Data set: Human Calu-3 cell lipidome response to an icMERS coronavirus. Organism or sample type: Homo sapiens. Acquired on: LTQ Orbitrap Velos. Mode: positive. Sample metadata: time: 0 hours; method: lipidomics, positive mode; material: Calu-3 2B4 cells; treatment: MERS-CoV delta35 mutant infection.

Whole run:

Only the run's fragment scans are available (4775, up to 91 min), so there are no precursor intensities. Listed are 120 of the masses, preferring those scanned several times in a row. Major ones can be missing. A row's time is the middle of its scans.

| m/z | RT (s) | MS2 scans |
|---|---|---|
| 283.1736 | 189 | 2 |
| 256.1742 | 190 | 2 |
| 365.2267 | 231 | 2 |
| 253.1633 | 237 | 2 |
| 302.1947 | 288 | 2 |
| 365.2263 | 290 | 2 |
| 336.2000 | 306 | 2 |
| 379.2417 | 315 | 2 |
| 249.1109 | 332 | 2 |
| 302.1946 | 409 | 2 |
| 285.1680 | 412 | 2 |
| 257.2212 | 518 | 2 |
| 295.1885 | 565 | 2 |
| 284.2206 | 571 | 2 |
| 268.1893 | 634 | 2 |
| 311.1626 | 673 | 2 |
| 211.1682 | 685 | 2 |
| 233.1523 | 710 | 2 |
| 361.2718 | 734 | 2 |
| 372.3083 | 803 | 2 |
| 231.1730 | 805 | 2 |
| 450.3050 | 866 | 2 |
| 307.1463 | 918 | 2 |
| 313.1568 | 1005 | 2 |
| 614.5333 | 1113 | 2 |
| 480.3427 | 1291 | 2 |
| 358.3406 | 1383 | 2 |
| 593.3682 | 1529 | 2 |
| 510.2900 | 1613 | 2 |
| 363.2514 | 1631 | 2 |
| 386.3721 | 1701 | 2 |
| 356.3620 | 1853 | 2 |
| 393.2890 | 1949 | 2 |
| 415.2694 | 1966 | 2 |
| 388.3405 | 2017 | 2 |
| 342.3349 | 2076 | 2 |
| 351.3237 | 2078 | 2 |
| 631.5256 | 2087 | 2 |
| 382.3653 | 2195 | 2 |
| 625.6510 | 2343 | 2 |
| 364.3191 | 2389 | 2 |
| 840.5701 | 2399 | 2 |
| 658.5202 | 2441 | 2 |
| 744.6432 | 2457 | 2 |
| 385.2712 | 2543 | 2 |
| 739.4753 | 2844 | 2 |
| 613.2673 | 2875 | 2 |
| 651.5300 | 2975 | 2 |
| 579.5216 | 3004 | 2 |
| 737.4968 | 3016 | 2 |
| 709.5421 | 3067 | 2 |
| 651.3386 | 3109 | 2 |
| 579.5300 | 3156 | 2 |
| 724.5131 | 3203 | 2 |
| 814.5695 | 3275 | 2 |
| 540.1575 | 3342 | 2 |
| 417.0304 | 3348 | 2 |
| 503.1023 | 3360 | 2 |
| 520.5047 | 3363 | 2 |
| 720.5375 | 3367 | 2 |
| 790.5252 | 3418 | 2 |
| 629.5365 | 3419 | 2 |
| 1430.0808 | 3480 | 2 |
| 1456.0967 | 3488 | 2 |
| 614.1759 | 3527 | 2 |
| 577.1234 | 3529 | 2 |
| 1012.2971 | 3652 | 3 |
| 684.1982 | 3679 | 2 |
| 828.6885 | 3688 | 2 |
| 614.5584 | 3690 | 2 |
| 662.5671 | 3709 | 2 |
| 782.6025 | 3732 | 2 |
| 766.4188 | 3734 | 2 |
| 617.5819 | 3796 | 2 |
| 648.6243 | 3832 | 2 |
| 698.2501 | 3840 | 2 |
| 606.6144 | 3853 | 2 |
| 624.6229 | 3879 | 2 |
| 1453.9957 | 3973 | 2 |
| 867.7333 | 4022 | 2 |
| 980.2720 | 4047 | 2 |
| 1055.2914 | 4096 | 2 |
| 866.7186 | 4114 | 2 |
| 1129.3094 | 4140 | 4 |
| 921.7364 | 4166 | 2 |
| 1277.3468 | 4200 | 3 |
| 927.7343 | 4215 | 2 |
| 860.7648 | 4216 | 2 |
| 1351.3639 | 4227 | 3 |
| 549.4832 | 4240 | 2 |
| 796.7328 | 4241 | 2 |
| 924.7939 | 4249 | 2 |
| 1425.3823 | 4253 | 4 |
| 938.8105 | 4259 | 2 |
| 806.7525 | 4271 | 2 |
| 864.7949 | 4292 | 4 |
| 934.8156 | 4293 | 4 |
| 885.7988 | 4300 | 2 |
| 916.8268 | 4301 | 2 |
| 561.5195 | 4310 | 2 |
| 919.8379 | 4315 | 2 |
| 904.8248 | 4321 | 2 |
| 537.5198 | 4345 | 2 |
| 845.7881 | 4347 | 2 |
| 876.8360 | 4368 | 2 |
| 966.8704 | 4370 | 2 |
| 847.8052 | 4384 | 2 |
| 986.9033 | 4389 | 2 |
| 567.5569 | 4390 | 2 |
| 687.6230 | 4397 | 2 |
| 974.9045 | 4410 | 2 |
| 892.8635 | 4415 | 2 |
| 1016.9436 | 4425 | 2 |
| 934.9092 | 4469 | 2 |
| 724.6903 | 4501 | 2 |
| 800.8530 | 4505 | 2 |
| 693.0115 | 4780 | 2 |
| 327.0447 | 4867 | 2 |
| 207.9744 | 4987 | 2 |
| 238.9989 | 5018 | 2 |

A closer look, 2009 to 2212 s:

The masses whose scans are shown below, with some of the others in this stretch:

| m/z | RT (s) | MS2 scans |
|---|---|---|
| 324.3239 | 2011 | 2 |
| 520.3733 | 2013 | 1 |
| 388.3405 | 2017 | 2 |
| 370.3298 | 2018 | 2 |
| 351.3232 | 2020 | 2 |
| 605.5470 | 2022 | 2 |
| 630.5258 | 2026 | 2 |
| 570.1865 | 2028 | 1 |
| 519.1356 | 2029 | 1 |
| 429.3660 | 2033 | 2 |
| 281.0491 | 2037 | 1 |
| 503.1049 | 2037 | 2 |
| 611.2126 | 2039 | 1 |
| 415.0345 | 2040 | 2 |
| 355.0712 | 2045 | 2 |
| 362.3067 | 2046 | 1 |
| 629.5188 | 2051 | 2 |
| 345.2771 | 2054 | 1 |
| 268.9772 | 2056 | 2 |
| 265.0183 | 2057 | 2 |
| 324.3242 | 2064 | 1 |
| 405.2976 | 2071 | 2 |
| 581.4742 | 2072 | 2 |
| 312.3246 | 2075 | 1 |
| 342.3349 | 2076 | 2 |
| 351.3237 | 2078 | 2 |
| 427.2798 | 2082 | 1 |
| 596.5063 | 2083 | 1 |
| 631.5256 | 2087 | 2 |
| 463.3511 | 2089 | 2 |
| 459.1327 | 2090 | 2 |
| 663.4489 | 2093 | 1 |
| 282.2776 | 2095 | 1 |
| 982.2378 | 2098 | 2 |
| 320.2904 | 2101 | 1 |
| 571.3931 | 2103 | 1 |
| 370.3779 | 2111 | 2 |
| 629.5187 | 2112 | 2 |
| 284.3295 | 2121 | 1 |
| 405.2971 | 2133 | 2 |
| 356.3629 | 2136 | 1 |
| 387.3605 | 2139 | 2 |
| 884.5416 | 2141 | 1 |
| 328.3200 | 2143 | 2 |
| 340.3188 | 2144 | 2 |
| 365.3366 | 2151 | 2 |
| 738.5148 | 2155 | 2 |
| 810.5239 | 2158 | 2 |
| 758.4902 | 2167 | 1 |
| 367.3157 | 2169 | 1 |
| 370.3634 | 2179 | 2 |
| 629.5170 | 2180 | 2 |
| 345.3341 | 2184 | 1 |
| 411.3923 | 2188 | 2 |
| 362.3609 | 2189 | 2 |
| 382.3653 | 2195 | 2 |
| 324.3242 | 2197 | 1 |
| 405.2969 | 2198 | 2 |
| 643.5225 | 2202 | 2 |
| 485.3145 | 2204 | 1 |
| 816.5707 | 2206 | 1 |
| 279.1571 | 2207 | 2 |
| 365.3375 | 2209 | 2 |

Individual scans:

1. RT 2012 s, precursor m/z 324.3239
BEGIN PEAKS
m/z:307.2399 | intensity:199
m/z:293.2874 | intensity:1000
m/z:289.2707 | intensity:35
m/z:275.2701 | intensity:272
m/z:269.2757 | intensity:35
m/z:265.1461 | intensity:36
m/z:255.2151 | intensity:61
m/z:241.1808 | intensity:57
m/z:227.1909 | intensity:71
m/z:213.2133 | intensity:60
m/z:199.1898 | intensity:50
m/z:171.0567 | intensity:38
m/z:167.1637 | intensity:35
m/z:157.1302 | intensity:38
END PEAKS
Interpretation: Ion formula C21H42NO+; adduct and structure open. This scan alone may not settle the call. Much of the strong signal is not assigned to this ion.

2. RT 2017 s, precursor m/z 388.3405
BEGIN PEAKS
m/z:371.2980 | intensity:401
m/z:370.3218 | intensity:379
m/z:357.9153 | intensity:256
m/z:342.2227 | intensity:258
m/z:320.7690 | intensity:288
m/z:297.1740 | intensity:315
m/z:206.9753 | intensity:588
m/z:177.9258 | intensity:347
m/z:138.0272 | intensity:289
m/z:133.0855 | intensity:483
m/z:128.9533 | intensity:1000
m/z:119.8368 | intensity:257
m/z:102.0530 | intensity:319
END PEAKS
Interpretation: Ion formula probably C22H46NO4+. This scan alone may not settle the call.

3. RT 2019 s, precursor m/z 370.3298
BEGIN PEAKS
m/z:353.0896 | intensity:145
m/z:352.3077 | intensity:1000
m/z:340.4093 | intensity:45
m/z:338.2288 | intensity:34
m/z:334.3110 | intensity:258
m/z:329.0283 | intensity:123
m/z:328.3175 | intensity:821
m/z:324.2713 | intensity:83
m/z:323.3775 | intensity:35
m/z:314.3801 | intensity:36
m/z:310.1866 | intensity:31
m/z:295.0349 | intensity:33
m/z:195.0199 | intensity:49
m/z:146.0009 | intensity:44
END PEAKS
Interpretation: Ion formula probably C22H44NO3+. Much of the strong signal is not assigned to this ion.

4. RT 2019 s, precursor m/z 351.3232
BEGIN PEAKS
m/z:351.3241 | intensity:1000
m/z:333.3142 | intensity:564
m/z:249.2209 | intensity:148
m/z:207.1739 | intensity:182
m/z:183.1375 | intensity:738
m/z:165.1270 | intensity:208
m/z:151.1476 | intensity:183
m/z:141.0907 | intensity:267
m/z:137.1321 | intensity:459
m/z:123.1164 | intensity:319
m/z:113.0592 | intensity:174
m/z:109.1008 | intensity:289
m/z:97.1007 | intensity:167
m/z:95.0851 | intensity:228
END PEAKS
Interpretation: Ion formula C23H43O2+; adduct and structure open. Confidence 0.98.
Assigned peaks: 95.0851 C7H11+; 97.1007 C7H13+; 109.1008 C8H13+; 113.0592 C6H9O2+; 123.1164 C9H15+; 137.1321 C10H17+; 141.0907 C8H13O2+; 151.1476 C11H19+; 165.1270 C11H17O+; 183.1375 C11H19O2+; 207.1739 C14H23O+; 249.2209 C17H29O+; 333.3142 C23H41O+ (H2O lost); 351.3241 precursor

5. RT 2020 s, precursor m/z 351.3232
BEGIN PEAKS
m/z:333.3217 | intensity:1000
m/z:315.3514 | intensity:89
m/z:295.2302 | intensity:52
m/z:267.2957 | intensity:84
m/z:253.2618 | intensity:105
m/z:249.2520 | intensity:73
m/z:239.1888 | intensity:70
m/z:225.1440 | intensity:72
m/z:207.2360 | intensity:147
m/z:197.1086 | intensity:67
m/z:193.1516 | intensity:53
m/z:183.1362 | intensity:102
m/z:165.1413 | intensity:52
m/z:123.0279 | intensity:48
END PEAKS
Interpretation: Ion formula probably C23H43O2+. This scan alone may not settle the call. Much of the strong signal is not assigned to this ion.

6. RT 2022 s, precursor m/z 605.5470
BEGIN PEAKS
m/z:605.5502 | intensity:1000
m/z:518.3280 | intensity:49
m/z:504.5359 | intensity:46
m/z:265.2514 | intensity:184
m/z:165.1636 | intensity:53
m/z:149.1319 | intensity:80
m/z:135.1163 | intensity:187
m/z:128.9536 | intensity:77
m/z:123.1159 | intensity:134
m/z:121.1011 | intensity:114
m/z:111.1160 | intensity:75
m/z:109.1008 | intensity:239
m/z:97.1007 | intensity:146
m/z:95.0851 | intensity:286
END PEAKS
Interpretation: Ion C39H73O4+, likely [M+H-H2O]+ of C39H74O5; structure open. Confidence 0.91. Likely class: Glycerolipids.
Assigned peaks: 95.0851 C7H11+; 97.1007 C7H13+; 109.1008 C8H13+; 111.1160 C8H15+; 121.1011 C9H13+; 123.1159 C9H15+; 135.1163 C10H15+; 149.1319 C11H17+; 165.1636 C12H21+; 265.2514 C18H33O+; 605.5502 precursor

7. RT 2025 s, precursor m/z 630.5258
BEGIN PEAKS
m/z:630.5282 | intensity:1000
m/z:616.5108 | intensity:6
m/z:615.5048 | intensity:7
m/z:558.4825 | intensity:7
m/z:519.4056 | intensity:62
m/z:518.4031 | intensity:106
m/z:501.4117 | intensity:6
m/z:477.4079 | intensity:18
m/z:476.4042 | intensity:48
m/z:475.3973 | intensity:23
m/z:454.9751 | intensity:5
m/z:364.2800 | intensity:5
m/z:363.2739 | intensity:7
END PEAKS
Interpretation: Ranked ion formulas (unconfirmed): C36H72NO7+, score 0.66. Assuming C36H72NO7+: fragment formulas: 616.5108 C35H70NO7+, 518.4031 C28H56NO7+, 501.4117 C29H57O6+, 475.3973 C27H55O6+, 363.2739 C19H39O6+.

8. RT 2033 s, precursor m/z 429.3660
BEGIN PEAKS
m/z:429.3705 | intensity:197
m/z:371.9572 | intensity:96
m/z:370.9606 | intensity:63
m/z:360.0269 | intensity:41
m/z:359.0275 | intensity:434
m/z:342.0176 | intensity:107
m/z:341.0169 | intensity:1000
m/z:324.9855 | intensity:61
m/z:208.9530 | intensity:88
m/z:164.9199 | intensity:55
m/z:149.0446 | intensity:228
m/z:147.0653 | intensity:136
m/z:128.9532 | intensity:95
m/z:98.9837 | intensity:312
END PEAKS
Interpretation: Likely siloxane background ion. Confidence 0.95.

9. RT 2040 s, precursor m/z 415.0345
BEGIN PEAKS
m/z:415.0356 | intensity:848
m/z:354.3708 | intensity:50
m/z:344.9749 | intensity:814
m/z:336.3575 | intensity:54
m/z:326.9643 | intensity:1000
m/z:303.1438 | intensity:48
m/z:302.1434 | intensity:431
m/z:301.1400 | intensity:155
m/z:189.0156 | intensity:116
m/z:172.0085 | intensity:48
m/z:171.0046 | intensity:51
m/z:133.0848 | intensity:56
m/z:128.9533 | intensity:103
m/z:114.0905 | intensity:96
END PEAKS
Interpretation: Likely inorganic or metal-containing ion. Confidence 0.80.

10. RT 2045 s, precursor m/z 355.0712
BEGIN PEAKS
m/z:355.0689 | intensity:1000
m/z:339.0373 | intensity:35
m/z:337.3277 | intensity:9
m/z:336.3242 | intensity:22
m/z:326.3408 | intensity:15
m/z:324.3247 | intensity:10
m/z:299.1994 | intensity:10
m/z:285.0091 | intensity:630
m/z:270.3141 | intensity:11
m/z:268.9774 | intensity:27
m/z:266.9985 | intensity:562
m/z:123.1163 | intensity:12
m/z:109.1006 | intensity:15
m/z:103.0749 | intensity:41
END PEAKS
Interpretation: Likely siloxane background ion. Confidence 0.95.

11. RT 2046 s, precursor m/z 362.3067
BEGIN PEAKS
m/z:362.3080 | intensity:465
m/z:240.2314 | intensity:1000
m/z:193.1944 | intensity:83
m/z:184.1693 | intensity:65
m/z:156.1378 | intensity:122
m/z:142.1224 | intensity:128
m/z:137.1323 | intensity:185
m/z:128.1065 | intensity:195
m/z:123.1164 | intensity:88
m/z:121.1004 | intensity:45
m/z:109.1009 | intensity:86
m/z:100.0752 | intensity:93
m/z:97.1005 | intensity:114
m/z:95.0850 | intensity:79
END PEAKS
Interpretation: Fragments with one fitting formula: 142.1224 C8H16NO+, 137.1323 C10H17+, 123.1164 C9H15+, 109.1009 C8H13+, 97.1005 C7H13+, 95.0850 C7H11+. Ranked ion formulas (unconfirmed): C20H44NO2S+, score 0.19.

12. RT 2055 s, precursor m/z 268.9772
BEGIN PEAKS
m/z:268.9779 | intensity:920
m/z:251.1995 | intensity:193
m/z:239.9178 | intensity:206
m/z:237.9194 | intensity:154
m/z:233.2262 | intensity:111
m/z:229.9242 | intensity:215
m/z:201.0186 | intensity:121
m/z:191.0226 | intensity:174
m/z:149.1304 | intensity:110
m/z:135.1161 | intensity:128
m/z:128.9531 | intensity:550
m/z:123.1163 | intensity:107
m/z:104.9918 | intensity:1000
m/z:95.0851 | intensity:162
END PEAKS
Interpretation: No confident match or formula.

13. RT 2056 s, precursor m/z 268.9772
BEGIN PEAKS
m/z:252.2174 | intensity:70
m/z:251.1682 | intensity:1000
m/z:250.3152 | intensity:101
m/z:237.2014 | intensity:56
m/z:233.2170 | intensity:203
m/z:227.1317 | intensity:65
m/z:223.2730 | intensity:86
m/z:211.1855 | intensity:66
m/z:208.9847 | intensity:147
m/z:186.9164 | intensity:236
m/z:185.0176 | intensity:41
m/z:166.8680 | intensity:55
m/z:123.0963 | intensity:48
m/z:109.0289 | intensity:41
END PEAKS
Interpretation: Likely inorganic or metal-containing ion. This scan alone may not settle the call. Confidence 0.78.

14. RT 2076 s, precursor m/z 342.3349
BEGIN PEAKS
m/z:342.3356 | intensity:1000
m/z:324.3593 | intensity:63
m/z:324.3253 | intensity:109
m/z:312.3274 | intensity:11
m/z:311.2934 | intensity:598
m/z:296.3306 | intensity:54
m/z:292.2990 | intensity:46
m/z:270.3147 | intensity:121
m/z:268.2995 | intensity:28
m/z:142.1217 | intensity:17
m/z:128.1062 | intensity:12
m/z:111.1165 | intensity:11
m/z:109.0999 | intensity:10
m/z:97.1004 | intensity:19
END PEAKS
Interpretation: Ion C21H44NO2+, likely [M+H]+ of C21H43NO2; structure open. Confidence 0.95.
Assigned peaks: 268.2995 C18H38N+ (C3H6O2 lost); 270.3147 C18H40N+ (C3H4O2 lost); 292.2990 C20H38N+; 296.3306 C20H42N+ (CH2O2 lost); 311.2934 C20H39O2+ (CH5N lost); 324.3253 C21H42NO+ (H2O lost); 342.3356 precursor

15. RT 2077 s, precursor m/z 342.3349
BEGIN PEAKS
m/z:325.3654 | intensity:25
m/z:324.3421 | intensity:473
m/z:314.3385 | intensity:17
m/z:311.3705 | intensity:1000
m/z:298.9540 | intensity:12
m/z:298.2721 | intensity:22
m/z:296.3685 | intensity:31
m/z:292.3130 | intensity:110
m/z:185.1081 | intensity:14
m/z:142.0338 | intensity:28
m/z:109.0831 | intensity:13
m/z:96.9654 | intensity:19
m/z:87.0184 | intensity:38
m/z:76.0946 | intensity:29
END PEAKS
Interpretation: Ion formula probably C21H44NO2+. Much of the strong signal is not assigned to this ion.

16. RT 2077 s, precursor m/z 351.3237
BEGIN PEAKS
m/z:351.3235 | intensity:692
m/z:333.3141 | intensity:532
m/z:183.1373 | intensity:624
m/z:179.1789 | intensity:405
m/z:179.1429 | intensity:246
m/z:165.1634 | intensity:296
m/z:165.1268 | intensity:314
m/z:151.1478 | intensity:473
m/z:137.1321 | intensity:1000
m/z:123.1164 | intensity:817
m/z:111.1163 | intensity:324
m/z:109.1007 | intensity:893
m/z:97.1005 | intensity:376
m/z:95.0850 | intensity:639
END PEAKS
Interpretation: Ion formula C23H43O2+; adduct and structure open. Confidence 0.98.
Assigned peaks: 95.0850 C7H11+; 97.1005 C7H13+; 109.1007 C8H13+; 111.1163 C8H15+; 123.1164 C9H15+; 137.1321 C10H17+; 151.1478 C11H19+; 165.1268 C11H17O+; 165.1634 C12H21+; 179.1429 C12H19O+; 179.1789 C13H23+; 183.1373 C11H19O2+; 333.3141 C23H41O+ (H2O lost); 351.3235 precursor

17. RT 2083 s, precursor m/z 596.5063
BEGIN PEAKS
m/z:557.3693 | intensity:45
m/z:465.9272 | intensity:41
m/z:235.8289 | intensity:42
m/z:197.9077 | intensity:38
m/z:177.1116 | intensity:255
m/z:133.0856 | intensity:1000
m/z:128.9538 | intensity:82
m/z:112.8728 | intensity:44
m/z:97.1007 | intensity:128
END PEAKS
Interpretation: Ion C32H70NO8+, likely [M+NH4]+ of C32H66O8; structure open. Confidence 0.95. Likely class: Organooxygen compounds.
Structure candidates for C32H66O8 [M+NH4]+, most likely first: CCCCCCCCCCCCCCCCCCOCCOCCOCCOCCOCCOCCOCCO 46%; not listed 54%
Assigned peaks: 97.1007 C7H13+

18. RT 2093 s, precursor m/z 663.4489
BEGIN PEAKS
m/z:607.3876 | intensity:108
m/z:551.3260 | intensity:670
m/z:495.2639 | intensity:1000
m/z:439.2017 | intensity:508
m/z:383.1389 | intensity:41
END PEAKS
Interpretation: Tris(2,4-di-tert-butylphenyl)phosphate, C42H63O4P, [M+H]+, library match (level 2). SMILES CC(C)(C)c1ccc(OP(=O)(Oc2ccc(C(C)(C)C)cc2C(C)(C)C)Oc2ccc(C(C)(C)C)cc2C(C)(C)C)c(C(C)(C)C)c1.
Assigned peaks: 383.1389 C22H24O4P+; 439.2017 C26H32O4P+; 495.2639 C30H40O4P+; 551.3260 C34H48O4P+; 607.3876 C38H56O4P+ (C4H8 lost)

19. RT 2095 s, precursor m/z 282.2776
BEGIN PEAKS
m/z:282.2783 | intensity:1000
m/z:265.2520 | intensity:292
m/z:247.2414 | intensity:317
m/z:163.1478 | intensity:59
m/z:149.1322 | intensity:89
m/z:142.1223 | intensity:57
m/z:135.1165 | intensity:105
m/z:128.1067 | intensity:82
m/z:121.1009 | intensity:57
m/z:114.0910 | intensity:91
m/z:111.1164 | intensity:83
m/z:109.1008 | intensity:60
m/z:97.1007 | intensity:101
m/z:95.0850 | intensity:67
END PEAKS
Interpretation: Lipid FA 18:1 amide (C18H35NO, [M+H]+), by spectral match. (fatty acid amide).
Assigned peaks: 95.0850 C7H11+; 97.1007 C7H13+; 109.1008 C8H13+; 111.1164 C8H15+; 114.0910 C6H12NO+; 121.1009 C9H13+; 128.1067 C7H14NO+; 135.1165 C10H15+; 142.1223 C8H16NO+; 149.1322 C11H17+; 247.2414 C18H31+ (H2O + NH3 lost); 265.2520 C18H33O+ (NH3 lost); 282.2783 precursor

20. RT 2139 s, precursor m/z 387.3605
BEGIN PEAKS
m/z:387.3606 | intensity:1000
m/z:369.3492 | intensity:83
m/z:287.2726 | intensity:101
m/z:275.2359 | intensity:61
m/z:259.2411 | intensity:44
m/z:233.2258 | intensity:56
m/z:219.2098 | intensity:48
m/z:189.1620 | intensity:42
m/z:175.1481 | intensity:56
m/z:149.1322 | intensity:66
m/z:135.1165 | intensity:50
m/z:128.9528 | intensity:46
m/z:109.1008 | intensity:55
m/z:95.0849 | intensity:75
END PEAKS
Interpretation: Ion formula C27H47O+; adduct and structure open. Confidence 1.00. Likely class: Steroids and steroid derivatives.
Assigned peaks: 95.0849 C7H11+; 109.1008 C8H13+; 135.1165 C10H15+; 149.1322 C11H17+; 175.1481 C13H19+; 219.2098 C16H27+; 233.2258 C17H29+; 259.2411 C19H31+; 275.2359 C19H31O+; 287.2726 C21H35+; 369.3492 C27H45+ (H2O lost); 387.3606 precursor

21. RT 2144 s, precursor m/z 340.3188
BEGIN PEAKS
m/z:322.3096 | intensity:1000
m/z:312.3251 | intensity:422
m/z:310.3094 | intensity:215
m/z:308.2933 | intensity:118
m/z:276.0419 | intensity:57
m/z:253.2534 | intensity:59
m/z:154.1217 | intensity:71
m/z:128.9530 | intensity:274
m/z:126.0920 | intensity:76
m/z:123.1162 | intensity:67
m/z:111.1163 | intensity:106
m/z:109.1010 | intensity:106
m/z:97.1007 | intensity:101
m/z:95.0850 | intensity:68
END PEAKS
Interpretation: Ion C21H42NO2+, likely [M+H]+ of C21H41NO2; structure open. Confidence 0.77.
Assigned peaks: 95.0850 C7H11+; 97.1007 C7H13+; 109.1010 C8H13+; 111.1163 C8H15+; 123.1162 C9H15+; 154.1217 C9H16NO+; 308.2933 C20H38NO+ (CH4O lost); 310.3094 C20H40NO+ (CH2O lost); 312.3251 C20H42NO+ (CO lost); 322.3096 C21H40NO+ (H2O lost)

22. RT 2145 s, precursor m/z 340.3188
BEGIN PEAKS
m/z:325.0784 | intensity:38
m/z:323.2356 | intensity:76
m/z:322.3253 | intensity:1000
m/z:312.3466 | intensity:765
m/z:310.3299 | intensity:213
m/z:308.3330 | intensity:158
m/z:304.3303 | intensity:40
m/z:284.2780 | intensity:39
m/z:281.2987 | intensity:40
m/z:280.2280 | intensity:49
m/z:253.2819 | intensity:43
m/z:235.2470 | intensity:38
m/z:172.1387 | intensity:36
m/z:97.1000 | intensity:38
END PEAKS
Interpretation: Ion formula probably C21H42NO2+. Much of the strong signal is not assigned to this ion.

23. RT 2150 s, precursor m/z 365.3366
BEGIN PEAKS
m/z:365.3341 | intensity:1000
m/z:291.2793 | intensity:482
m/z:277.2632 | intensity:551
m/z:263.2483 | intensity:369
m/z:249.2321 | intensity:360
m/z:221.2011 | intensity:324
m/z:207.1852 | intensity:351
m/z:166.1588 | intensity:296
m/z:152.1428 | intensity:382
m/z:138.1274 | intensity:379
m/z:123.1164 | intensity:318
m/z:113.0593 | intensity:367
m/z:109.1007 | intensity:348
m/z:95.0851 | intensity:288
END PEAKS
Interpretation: Fragments with one fitting formula: 152.1428 C10H18N+, 138.1274 C9H16N+, 123.1164 C9H15+, 113.0593 C6H9O2+, 109.1007 C8H13+, 95.0851 C7H11+.

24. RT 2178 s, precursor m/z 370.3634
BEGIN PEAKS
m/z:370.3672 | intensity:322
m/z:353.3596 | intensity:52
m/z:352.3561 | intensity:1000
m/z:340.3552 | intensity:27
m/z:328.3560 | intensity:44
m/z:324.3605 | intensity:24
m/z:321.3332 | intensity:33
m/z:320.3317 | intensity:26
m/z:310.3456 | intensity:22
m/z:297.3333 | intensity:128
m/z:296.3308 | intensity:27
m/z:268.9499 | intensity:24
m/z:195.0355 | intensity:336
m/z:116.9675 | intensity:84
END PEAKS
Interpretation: Ion C23H48NO2+, likely [M+H]+ of C23H47NO2; structure open. Confidence 0.93.
Assigned peaks: 328.3560 C21H46NO+ (C2H2O lost); 352.3561 C23H46NO+ (H2O lost); 370.3672 precursor

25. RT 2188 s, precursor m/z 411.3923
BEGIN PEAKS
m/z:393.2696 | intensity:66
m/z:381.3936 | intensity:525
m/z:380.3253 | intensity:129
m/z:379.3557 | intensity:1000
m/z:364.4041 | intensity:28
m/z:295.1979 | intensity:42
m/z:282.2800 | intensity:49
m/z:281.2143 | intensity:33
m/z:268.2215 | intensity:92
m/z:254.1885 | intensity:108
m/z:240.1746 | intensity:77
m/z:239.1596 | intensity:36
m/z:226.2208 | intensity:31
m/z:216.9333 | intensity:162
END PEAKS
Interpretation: Ranked ion formulas (unconfirmed): C25H51N2O2+, score 0.24.

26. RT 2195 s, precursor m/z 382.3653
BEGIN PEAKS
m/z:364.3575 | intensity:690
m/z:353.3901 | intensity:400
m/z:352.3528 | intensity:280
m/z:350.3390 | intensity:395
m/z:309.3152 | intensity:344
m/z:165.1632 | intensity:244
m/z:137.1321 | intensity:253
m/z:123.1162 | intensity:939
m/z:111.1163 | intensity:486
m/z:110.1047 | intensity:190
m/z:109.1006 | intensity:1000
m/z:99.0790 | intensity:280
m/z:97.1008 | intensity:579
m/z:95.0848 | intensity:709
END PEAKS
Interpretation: Ion formula C24H48NO2+; adduct and structure open. Confidence 0.98.
Assigned peaks: 95.0848 C7H11+; 97.1008 C7H13+; 109.1006 C8H13+; 111.1163 C8H15+; 123.1162 C9H15+; 137.1321 C10H17+; 165.1632 C12H21+; 309.3152 C21H41O+ (C3H7NO lost); 350.3390 C23H44NO+ (CH4O lost); 364.3575 C24H46NO+ (H2O lost)

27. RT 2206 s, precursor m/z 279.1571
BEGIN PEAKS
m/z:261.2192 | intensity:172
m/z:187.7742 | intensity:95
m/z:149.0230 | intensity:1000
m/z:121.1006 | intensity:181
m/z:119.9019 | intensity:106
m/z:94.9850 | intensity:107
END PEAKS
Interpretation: Ion C16H23O4+, likely [M+H]+ of C16H22O4; structure open. Confidence 0.97. Likely class: Benzene and substituted derivatives.
Assigned peaks: 121.1006 C9H13+; 149.0230 C8H5O3+

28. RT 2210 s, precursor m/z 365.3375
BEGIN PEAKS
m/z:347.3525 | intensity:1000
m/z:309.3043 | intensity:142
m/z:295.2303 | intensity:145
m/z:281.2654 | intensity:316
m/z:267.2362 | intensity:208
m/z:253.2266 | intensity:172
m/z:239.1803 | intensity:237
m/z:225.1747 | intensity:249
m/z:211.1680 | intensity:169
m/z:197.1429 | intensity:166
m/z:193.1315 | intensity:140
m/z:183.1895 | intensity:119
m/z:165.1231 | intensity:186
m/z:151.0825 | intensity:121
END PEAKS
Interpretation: Ion formula C24H45O2+; adduct and structure open. This scan alone may not settle the call. Much of the strong signal is not assigned to this ion.

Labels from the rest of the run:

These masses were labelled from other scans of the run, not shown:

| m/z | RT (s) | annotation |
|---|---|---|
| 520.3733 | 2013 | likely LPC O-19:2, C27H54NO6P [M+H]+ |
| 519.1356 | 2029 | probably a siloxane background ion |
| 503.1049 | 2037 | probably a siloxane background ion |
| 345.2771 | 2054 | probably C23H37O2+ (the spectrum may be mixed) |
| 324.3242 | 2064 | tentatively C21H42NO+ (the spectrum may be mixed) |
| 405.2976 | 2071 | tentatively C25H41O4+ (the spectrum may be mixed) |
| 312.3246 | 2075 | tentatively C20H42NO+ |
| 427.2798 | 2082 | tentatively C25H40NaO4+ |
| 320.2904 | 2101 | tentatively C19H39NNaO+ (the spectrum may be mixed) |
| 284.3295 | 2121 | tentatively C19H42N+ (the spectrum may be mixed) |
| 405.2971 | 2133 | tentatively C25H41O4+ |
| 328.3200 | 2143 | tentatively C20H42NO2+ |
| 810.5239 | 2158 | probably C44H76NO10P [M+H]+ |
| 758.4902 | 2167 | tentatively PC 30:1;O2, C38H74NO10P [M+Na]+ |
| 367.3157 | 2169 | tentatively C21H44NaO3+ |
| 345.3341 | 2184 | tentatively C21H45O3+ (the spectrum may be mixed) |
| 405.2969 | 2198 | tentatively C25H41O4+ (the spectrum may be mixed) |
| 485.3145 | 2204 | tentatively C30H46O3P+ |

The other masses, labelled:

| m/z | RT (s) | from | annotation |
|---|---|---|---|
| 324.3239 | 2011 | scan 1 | probably C21H42NO+ (the spectrum may be mixed) |
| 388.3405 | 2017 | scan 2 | tentatively C22H46NO4+ |
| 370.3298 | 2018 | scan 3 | tentatively C22H44NO3+ (the spectrum may be mixed) |
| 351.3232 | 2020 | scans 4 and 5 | C23H43O2+ |
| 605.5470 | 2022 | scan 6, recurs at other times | probably C39H74O5 [M+H-H2O]+ (perhaps background, or a peak's tail) |
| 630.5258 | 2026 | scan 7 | unlabelled |
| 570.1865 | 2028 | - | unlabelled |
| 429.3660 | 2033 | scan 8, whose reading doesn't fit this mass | unlabelled |
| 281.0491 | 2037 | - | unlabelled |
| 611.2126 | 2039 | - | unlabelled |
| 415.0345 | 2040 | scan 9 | probably an inorganic or metal-containing ion |
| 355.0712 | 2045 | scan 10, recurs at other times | probably a siloxane background ion (perhaps background, or a peak's tail) |
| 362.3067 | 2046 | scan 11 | unlabelled |
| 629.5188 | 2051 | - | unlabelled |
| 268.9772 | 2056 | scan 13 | probably an inorganic or metal-containing ion |
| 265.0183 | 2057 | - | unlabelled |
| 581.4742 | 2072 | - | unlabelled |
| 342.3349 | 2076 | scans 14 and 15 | probably C21H43NO2 [M+H]+ |
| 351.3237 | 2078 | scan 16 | C23H43O2+ |
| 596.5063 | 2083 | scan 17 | probably C32H66O8 [M+NH4]+ |
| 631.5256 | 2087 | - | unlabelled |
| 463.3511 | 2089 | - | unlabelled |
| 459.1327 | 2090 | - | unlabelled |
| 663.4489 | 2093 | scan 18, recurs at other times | putatively Tris(2,4-di-tert-butylphenyl)phosphate, C42H63O4P [M+H]+, usually a lab contaminant (perhaps background, or a peak's tail) |
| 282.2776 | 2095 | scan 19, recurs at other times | putatively FA 18:1 amide, C18H35NO [M+H]+, usually a lab contaminant (perhaps background, or a peak's tail) |
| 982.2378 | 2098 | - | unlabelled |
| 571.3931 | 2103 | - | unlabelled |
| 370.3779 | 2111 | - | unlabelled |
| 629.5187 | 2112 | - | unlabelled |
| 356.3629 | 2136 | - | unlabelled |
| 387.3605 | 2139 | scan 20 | C27H47O+ |
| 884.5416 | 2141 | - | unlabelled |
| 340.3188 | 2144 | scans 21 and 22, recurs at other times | probably C21H41NO2 [M+H]+ (perhaps background, or a peak's tail) |
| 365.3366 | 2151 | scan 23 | unlabelled |
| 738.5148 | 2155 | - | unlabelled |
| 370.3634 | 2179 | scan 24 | probably C23H47NO2 [M+H]+ |
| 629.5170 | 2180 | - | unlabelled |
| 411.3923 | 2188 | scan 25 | unlabelled |
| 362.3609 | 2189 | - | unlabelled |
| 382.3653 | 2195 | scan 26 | C24H48NO2+ |
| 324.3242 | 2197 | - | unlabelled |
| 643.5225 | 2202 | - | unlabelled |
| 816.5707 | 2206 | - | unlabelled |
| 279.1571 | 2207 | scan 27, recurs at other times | probably C16H22O4 [M+H]+ (perhaps background, or a peak's tail) |
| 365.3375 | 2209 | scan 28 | probably C24H45O2+ (the spectrum may be mixed) |